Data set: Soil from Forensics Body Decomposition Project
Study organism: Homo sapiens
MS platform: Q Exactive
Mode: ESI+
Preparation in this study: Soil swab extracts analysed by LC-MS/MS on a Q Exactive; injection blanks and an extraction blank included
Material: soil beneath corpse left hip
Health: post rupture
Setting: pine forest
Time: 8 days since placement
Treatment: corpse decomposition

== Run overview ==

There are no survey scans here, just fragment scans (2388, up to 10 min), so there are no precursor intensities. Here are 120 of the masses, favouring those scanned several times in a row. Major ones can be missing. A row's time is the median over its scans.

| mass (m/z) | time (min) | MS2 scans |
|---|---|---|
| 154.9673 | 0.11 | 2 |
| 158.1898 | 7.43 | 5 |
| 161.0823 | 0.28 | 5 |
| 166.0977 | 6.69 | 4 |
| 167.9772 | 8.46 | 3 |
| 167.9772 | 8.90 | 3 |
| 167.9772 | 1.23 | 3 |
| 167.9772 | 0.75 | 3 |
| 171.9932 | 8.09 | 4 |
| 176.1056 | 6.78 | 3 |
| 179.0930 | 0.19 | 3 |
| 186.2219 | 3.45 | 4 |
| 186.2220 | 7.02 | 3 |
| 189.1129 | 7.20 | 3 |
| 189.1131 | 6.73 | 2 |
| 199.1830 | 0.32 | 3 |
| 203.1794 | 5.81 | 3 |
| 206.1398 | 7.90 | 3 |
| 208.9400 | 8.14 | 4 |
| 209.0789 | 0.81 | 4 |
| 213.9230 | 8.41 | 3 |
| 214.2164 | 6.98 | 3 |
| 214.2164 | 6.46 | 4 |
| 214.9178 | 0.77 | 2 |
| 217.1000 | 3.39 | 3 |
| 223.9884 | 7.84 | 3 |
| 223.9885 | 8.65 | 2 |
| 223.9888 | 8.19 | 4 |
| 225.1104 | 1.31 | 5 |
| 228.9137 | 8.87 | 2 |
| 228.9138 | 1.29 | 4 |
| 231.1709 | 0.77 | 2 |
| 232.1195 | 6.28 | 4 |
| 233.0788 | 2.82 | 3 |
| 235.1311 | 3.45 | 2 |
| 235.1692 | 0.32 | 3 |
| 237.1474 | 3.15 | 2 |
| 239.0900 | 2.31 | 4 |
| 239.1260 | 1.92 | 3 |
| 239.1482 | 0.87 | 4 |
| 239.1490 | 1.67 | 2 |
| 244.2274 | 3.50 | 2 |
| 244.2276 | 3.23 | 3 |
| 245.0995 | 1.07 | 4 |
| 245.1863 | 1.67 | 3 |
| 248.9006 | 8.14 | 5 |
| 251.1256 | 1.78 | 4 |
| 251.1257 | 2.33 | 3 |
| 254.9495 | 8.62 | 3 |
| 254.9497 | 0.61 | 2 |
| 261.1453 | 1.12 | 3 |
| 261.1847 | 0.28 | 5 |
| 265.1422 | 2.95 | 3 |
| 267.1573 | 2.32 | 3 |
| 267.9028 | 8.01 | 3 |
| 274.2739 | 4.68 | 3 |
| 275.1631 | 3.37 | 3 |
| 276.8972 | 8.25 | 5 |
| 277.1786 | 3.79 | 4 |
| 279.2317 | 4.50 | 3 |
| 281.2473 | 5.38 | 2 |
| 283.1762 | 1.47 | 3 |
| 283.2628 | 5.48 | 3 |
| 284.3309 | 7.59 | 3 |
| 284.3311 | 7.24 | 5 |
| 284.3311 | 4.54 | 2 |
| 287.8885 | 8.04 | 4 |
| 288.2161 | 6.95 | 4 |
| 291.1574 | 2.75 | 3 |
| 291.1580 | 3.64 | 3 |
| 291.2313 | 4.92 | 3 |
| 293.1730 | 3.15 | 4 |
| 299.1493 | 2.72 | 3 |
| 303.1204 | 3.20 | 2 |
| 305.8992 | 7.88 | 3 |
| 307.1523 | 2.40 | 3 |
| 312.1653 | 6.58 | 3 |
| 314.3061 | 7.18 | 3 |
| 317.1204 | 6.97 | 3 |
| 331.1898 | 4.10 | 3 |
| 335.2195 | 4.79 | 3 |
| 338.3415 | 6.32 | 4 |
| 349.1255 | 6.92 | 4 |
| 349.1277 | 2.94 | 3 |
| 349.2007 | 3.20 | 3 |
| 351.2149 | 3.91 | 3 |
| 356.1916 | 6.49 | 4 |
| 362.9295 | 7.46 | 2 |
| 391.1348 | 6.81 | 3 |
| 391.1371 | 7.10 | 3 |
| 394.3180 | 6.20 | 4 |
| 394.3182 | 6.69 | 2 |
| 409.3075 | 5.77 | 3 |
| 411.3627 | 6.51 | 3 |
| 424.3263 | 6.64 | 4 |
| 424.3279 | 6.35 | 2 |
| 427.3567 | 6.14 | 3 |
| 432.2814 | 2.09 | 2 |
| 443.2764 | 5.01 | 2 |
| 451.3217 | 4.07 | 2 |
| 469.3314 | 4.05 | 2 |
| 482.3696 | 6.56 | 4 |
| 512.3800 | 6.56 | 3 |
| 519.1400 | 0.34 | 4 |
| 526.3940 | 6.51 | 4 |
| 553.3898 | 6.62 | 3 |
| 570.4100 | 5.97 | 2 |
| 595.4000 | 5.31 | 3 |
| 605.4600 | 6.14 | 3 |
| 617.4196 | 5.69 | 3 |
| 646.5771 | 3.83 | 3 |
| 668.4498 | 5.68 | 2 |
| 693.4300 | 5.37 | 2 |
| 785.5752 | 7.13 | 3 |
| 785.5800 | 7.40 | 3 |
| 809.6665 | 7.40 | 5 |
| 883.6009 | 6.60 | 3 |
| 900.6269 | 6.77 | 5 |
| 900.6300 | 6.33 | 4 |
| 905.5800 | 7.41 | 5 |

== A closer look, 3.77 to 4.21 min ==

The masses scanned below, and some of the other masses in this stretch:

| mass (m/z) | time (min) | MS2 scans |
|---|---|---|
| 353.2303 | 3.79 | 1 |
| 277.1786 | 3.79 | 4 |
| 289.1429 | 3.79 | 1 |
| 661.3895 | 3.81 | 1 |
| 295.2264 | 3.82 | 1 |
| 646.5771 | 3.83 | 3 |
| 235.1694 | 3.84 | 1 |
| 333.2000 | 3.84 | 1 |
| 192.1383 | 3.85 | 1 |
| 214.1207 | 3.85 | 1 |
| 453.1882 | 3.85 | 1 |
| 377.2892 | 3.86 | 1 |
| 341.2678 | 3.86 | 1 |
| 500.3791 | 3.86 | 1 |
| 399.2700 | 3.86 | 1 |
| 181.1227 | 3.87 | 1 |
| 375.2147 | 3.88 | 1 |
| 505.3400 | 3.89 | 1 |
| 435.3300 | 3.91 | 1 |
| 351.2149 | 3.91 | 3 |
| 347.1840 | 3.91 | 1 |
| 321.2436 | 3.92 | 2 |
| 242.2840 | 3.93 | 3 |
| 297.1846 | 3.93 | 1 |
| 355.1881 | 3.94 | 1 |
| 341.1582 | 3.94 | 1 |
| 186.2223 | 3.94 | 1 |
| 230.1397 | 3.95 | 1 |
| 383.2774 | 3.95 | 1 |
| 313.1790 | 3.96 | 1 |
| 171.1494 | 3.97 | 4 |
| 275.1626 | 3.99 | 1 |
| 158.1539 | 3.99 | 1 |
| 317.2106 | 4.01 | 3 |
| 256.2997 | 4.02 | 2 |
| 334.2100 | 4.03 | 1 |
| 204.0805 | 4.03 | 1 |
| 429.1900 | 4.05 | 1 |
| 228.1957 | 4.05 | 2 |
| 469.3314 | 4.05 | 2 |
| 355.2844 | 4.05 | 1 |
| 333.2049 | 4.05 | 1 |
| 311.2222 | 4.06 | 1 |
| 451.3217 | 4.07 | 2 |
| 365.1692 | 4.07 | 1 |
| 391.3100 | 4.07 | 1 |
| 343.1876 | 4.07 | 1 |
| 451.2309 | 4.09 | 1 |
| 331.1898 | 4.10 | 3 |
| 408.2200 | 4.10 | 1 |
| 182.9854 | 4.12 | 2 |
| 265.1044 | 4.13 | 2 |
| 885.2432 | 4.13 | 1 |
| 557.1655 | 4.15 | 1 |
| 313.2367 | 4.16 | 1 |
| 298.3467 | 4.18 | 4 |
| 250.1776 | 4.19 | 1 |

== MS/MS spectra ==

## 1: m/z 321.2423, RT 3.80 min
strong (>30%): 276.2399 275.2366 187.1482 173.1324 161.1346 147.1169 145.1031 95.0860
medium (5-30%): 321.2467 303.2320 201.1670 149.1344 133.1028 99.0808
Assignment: Losses from the precursor: H2O to 303.2320, CH2O2 to 275.2366. Fragments with one fitting formula: 173.1324 C13H17+, 147.1169 C11H15+, 99.0808 C6H11O+, 95.0860 C7H11+. No formula scored well. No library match.

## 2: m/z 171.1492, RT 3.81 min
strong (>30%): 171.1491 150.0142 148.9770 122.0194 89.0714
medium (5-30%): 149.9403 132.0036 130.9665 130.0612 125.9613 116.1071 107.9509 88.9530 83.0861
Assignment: Ion formula probably C9H19N2O+. This spectrum alone may not be enough to confirm it. Some main peaks are unassigned, so the spectrum may be mixed.

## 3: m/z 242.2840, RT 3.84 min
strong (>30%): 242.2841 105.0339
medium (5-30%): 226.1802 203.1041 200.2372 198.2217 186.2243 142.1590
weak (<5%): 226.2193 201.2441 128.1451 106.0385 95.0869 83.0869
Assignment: The ion is C16H36N+.

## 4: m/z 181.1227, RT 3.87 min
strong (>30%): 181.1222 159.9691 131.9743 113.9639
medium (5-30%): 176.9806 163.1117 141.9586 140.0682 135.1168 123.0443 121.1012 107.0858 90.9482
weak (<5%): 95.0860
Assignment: The ion is C11H17O2+. This scan alone may not settle the call. Some main peaks are unassigned, so the spectrum may be mixed.

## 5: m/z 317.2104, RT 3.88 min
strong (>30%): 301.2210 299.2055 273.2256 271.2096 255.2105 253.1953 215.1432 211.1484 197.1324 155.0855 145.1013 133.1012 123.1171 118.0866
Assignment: Losses from the precursor: CH2O2 + H2O to 253.1953. Fragments with one fitting formula: 155.0855 C12H11+, 145.1013 C11H13+, 133.1012 C10H13+, 123.1171 C9H15+. No formula scored well. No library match.

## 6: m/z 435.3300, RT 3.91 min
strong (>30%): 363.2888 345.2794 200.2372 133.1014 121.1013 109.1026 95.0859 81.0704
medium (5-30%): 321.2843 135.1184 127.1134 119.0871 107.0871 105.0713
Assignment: Fragments with one fitting formula: 133.1014 C10H13+, 95.0859 C7H11+, 81.0704 C6H9+. No formula scored well. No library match.

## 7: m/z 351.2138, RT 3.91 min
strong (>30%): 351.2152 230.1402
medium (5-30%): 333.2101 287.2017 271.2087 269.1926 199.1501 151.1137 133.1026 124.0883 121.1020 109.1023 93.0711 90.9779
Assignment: Ion formula probably C18H32NaO5+. This scan alone may not settle the call.

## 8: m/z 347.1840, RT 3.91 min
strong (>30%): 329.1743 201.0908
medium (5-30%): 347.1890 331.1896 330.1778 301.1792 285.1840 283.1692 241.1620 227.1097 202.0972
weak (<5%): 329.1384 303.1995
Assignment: Ion formula probably C20H27O5+. This scan alone may not settle the call. Estimated probability 0.82.
Annotated peaks: 201.0908 = C13H13O2+; 283.1692 = C19H23O2+ loss of CH2O2 + H2O; 301.1792 = C19H25O3+ loss of CH2O2; 329.1743 = C20H25O4+ loss of H2O; 347.1890 = C20H27O5+ (precursor)

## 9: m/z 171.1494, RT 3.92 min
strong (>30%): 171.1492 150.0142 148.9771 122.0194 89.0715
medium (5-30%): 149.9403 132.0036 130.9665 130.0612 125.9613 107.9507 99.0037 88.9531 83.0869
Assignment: Ion formula probably C9H19N2O+. This spectrum alone may not be enough to confirm it. Some main peaks are unassigned, so the spectrum may be mixed.

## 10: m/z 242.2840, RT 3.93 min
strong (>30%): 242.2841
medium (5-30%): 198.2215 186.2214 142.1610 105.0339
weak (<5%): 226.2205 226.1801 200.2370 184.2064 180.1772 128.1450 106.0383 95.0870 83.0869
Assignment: The ion is C16H36N+.

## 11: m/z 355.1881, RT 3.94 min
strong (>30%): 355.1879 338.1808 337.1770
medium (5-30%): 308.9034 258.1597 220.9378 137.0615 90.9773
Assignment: Likely formula C20H28O4 ([M+Na]+, ion C20H28NaO4+). This scan alone may not settle the call. Estimated probability 0.71.
Annotated peaks: 337.1770 = C20H26NaO3+ loss of H2O; 355.1879 = C20H28NaO4+ (precursor)

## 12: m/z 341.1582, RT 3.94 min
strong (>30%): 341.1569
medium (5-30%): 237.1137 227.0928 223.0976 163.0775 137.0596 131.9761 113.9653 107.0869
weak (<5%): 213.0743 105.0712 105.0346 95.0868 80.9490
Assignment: No formula scored well. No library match.

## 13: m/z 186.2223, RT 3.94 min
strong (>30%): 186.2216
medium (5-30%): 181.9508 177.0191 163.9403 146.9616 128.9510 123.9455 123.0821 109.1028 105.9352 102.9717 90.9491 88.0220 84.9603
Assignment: Ion formula probably C12H28N+. Possibly formed in the source.

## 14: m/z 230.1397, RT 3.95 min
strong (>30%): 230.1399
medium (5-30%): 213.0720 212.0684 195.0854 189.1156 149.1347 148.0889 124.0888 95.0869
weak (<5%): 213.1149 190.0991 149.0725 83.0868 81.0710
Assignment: Ion formula probably C12H16N5+. This spectrum alone may not be enough to confirm it.

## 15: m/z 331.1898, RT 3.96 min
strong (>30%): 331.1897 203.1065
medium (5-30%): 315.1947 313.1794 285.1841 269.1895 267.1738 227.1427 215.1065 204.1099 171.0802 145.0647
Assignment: Tentatively 15-Hydroxy-7-oxodehydroabietic acid, CC(C)(O)c1ccc2c(c1)C(=O)CC1C(C)(C(=O)O)CCCC21C (C20H26O4, [M+H]+). Estimated probability 0.61.
Structure candidates for C20H26O4 [M+H]+, most likely first: 15-Hydroxy-7-oxodehydroabietic acid, CC(C)(O)c1ccc2c(c1)C(=O)CC1C(C)(C(=O)O)CCCC21C, p=0.61; something else, p=0.39
Annotated peaks: 145.0647 = C10H9O+; 171.0802 = C12H11O+; 203.1065 = C13H15O2+; 215.1065 = C14H15O2+; 227.1427 = C16H19O+; 267.1738 = C19H23O+ loss of CH2O2 + H2O; 269.1895 = C19H25O+ loss of CH2O3; 285.1841 = C19H25O2+ loss of CH2O2; 313.1794 = C20H25O3+ loss of H2O; 331.1897 = C20H27O4+ (precursor)

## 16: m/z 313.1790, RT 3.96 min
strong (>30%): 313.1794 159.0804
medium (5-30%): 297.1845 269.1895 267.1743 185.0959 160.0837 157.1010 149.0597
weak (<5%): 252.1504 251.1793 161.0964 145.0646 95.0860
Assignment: Likely formula C20H24O3 ([M+H]+, ion C20H25O3+). Estimated probability 0.79. Likely class: Prenol lipids.
Structure candidates, most likely first: C=C(C)c1ccc2c(c1)C(=O)CC1C(C)(C(=O)O)CCCC21C as [M+H]+ (in silico), p=0.09; 15-Hydroxy-7-oxodehydroabietic acid, CC(C)(O)c1ccc2c(c1)C(=O)CC1C(C)(C(=O)O)CCCC21C as [M+H-H2O]+, p=0.08; something else, p=0.83
Annotated peaks: 95.0860 = C7H11+; 145.0646 = C10H9O+; 149.0597 = C9H9O2+; 157.1010 = C12H13+; 159.0804 = C11H11O+; 161.0964 = C11H13O+; 185.0959 = C13H13O+; 251.1793 = C19H23+ loss of CH2O3; 267.1743 = C19H23O+ loss of CH2O2; 269.1895 = C19H25O+ loss of CO2; 313.1794 = C20H25O3+ (precursor)

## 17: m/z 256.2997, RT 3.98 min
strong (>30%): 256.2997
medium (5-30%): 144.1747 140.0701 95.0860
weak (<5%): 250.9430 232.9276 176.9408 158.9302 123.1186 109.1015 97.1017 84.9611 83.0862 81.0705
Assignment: The ion is C17H38N+.

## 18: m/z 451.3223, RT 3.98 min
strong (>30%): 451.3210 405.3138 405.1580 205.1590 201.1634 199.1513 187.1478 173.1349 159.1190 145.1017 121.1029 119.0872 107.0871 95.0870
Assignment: Ion formula probably C30H43O3+. This scan alone may not settle the call. Some main peaks are unassigned, so the spectrum may be mixed.

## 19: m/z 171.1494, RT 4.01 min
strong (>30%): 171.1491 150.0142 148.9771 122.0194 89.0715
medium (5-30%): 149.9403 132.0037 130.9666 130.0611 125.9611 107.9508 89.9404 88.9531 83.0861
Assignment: Ion formula probably C9H19N2O+. This spectrum alone may not be enough to confirm it. Some main peaks are unassigned, so the spectrum may be mixed.

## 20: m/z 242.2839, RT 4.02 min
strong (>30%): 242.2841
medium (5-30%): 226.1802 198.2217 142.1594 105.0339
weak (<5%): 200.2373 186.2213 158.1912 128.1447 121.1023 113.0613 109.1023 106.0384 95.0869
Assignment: The ion is C16H36N+.

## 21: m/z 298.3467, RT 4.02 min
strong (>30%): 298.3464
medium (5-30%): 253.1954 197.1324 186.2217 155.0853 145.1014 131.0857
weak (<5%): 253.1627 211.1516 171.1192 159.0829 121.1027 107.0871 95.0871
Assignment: Ion formula probably C20H44N+. This scan alone may not settle the call.

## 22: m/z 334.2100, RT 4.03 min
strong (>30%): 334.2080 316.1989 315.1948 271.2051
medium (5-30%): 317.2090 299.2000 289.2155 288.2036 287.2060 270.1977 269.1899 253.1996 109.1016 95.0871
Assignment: Ion formula probably C20H29O4+. What was isolated is the M+1 isotope of that ion.

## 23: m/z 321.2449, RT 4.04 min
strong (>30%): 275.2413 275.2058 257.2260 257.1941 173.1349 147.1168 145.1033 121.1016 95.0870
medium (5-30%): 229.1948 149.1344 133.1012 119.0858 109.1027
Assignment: Fragments with one fitting formula: 119.0858 C9H11+. No formula scored well. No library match.

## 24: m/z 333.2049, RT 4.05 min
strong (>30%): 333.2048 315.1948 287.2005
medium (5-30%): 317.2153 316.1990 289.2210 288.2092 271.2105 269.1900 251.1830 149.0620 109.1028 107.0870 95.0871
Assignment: The ion is C20H29O4+. This scan alone may not settle the call.

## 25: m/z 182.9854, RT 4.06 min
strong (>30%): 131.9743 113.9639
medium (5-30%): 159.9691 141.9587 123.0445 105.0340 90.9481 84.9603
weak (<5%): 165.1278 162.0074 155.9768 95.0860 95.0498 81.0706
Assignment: Likely inorganic or metal-containing ion. Estimated probability 0.80.

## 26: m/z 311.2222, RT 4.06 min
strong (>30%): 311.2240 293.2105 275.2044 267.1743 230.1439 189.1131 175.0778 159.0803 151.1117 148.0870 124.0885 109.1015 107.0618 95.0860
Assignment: The ion is C18H31O4+.

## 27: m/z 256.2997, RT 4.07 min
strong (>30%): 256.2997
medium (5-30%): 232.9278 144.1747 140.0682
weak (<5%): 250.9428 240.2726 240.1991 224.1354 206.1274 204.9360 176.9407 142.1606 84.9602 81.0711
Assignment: The ion is C17H38N+. This scan alone may not settle the call.

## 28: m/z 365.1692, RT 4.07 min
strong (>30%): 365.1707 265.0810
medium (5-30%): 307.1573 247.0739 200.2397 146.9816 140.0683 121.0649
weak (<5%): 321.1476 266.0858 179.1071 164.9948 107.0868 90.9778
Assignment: [M+Na]+ of C14H31O7P, probably bis(2-butoxyethyl) 2-hydroxyethyl phosphate, CCCCOCCOP(=O)(OCCO)OCCOCCCC. Estimated probability 0.71.
Structure candidates for C14H31O7P [M+Na]+, most likely first: bis(2-butoxyethyl) 2-hydroxyethyl phosphate, CCCCOCCOP(=O)(OCCO)OCCOCCCC, p=0.71; something else, p=0.29
Annotated peaks: 121.0649 = C8H9O+; 146.9816 = C2H5NaO4P+; 179.1071 = C11H15O2+; 265.0810 = C8H19NaO6P+; 365.1707 = C14H31NaO7P+ (precursor)

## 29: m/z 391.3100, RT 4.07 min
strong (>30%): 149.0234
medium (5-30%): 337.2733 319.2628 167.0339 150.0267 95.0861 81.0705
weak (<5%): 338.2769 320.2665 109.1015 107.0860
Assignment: Fragments with one fitting formula: 95.0861 C7H11+, 81.0705 C6H9+. No formula scored well. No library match.

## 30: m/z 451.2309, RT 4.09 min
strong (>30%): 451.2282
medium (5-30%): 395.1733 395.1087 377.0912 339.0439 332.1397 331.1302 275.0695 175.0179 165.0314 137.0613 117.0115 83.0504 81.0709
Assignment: No formula scored well. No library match.

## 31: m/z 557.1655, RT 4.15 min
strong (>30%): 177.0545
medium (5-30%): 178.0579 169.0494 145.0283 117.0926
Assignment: The ion is C28H29O12+. Estimated probability 0.91.
Annotated peaks: 145.0283 = C9H5O2+; 169.0494 = C8H9O4+; 177.0545 = C10H9O3+

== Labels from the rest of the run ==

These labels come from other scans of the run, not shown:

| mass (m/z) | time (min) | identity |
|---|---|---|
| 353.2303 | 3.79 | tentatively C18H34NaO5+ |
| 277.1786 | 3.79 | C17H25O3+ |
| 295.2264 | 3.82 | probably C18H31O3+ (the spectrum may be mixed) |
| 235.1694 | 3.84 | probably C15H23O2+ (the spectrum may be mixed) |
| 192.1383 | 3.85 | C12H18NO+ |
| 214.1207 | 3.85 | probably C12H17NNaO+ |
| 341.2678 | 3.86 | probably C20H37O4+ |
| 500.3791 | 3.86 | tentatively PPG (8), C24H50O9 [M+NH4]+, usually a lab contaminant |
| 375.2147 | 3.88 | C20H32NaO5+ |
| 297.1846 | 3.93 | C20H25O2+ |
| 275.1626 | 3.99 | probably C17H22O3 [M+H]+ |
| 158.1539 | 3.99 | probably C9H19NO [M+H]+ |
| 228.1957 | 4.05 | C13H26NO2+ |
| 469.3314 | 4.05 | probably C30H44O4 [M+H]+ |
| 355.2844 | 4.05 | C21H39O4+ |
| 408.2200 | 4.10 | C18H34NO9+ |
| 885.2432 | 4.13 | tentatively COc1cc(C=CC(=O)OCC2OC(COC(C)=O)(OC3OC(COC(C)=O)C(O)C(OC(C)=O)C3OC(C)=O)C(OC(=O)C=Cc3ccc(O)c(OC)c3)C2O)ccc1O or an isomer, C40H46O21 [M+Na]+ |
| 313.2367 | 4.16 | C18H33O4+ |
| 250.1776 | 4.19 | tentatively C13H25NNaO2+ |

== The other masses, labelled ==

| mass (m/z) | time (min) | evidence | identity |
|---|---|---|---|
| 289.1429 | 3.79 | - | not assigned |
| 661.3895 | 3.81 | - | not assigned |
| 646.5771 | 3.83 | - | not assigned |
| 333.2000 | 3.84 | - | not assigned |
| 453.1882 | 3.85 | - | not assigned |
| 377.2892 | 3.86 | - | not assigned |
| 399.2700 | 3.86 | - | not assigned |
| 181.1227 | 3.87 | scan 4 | probably C11H17O2+ (the spectrum may be mixed) |
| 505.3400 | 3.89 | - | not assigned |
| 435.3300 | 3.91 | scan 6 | not assigned |
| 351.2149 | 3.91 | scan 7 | tentatively C18H32NaO5+ |
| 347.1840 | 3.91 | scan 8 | tentatively C20H27O5+ |
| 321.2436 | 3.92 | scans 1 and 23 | not assigned |
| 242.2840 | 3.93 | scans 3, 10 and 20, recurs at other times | probably C16H36N+ (perhaps background, or a peak's tail) |
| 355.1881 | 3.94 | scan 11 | probably C20H28O4 [M+Na]+ |
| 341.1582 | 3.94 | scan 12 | not assigned |
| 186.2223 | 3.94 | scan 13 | tentatively C12H28N+ |
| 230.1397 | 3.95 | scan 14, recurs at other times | tentatively C12H16N5+ (perhaps background, or a peak's tail) |
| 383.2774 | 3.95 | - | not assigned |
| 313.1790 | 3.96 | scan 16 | probably C20H24O3 [M+H]+ |
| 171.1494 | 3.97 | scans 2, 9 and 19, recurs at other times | tentatively C9H19N2O+ (the spectrum may be mixed) (perhaps background, or a peak's tail) |
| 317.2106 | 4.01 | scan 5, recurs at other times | not assigned (perhaps background, or a peak's tail) |
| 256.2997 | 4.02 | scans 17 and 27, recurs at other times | probably C17H38N+ (perhaps background, or a peak's tail) |
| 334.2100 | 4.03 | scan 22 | perhaps an isotope peak of C20H29O4+ |
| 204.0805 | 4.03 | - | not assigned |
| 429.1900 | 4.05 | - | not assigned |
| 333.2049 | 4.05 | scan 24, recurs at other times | probably C20H29O4+ (perhaps background, or a peak's tail) |
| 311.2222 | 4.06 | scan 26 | probably C18H31O4+ |
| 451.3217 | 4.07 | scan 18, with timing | probably [M+H-H2O]+ of the molecule that gives 469.3314 (C30H44O4) |
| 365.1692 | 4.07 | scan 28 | likely bis(2-butoxyethyl) 2-hydroxyethyl phosphate, C14H31O7P [M+Na]+, usually a lab contaminant |
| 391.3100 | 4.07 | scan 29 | not assigned |
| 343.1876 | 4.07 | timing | probably [M+H]+ of the molecule that gives 365.1692 (likely bis(2-butoxyethyl) 2-hydroxyethyl phosphate), usually a lab contaminant |
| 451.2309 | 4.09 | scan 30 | not assigned |
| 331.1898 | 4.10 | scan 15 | tentatively 15-Hydroxy-7-oxodehydroabietic acid, C20H26O4 [M+H]+ |
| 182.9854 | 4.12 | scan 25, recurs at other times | probably an inorganic or metal-containing ion (perhaps background, or a peak's tail) |
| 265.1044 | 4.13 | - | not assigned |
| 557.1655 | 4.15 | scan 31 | C28H29O12+ |
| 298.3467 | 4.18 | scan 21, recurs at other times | tentatively C20H44N+ (perhaps background, or a peak's tail) |

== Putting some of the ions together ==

- At 4.05 min, 2 masses probably come from one molecule, C30H44O4: 469.3314 [M+H]+ and 451.3217 [M+H-H2O]+.
- At 4.07 min, 2 masses probably come from one molecule, likely bis(2-butoxyethyl) 2-hydroxyethyl phosphate (C14H31O7P), usually a lab contaminant: 365.1692 [M+Na]+ and 343.1876 [M+H]+.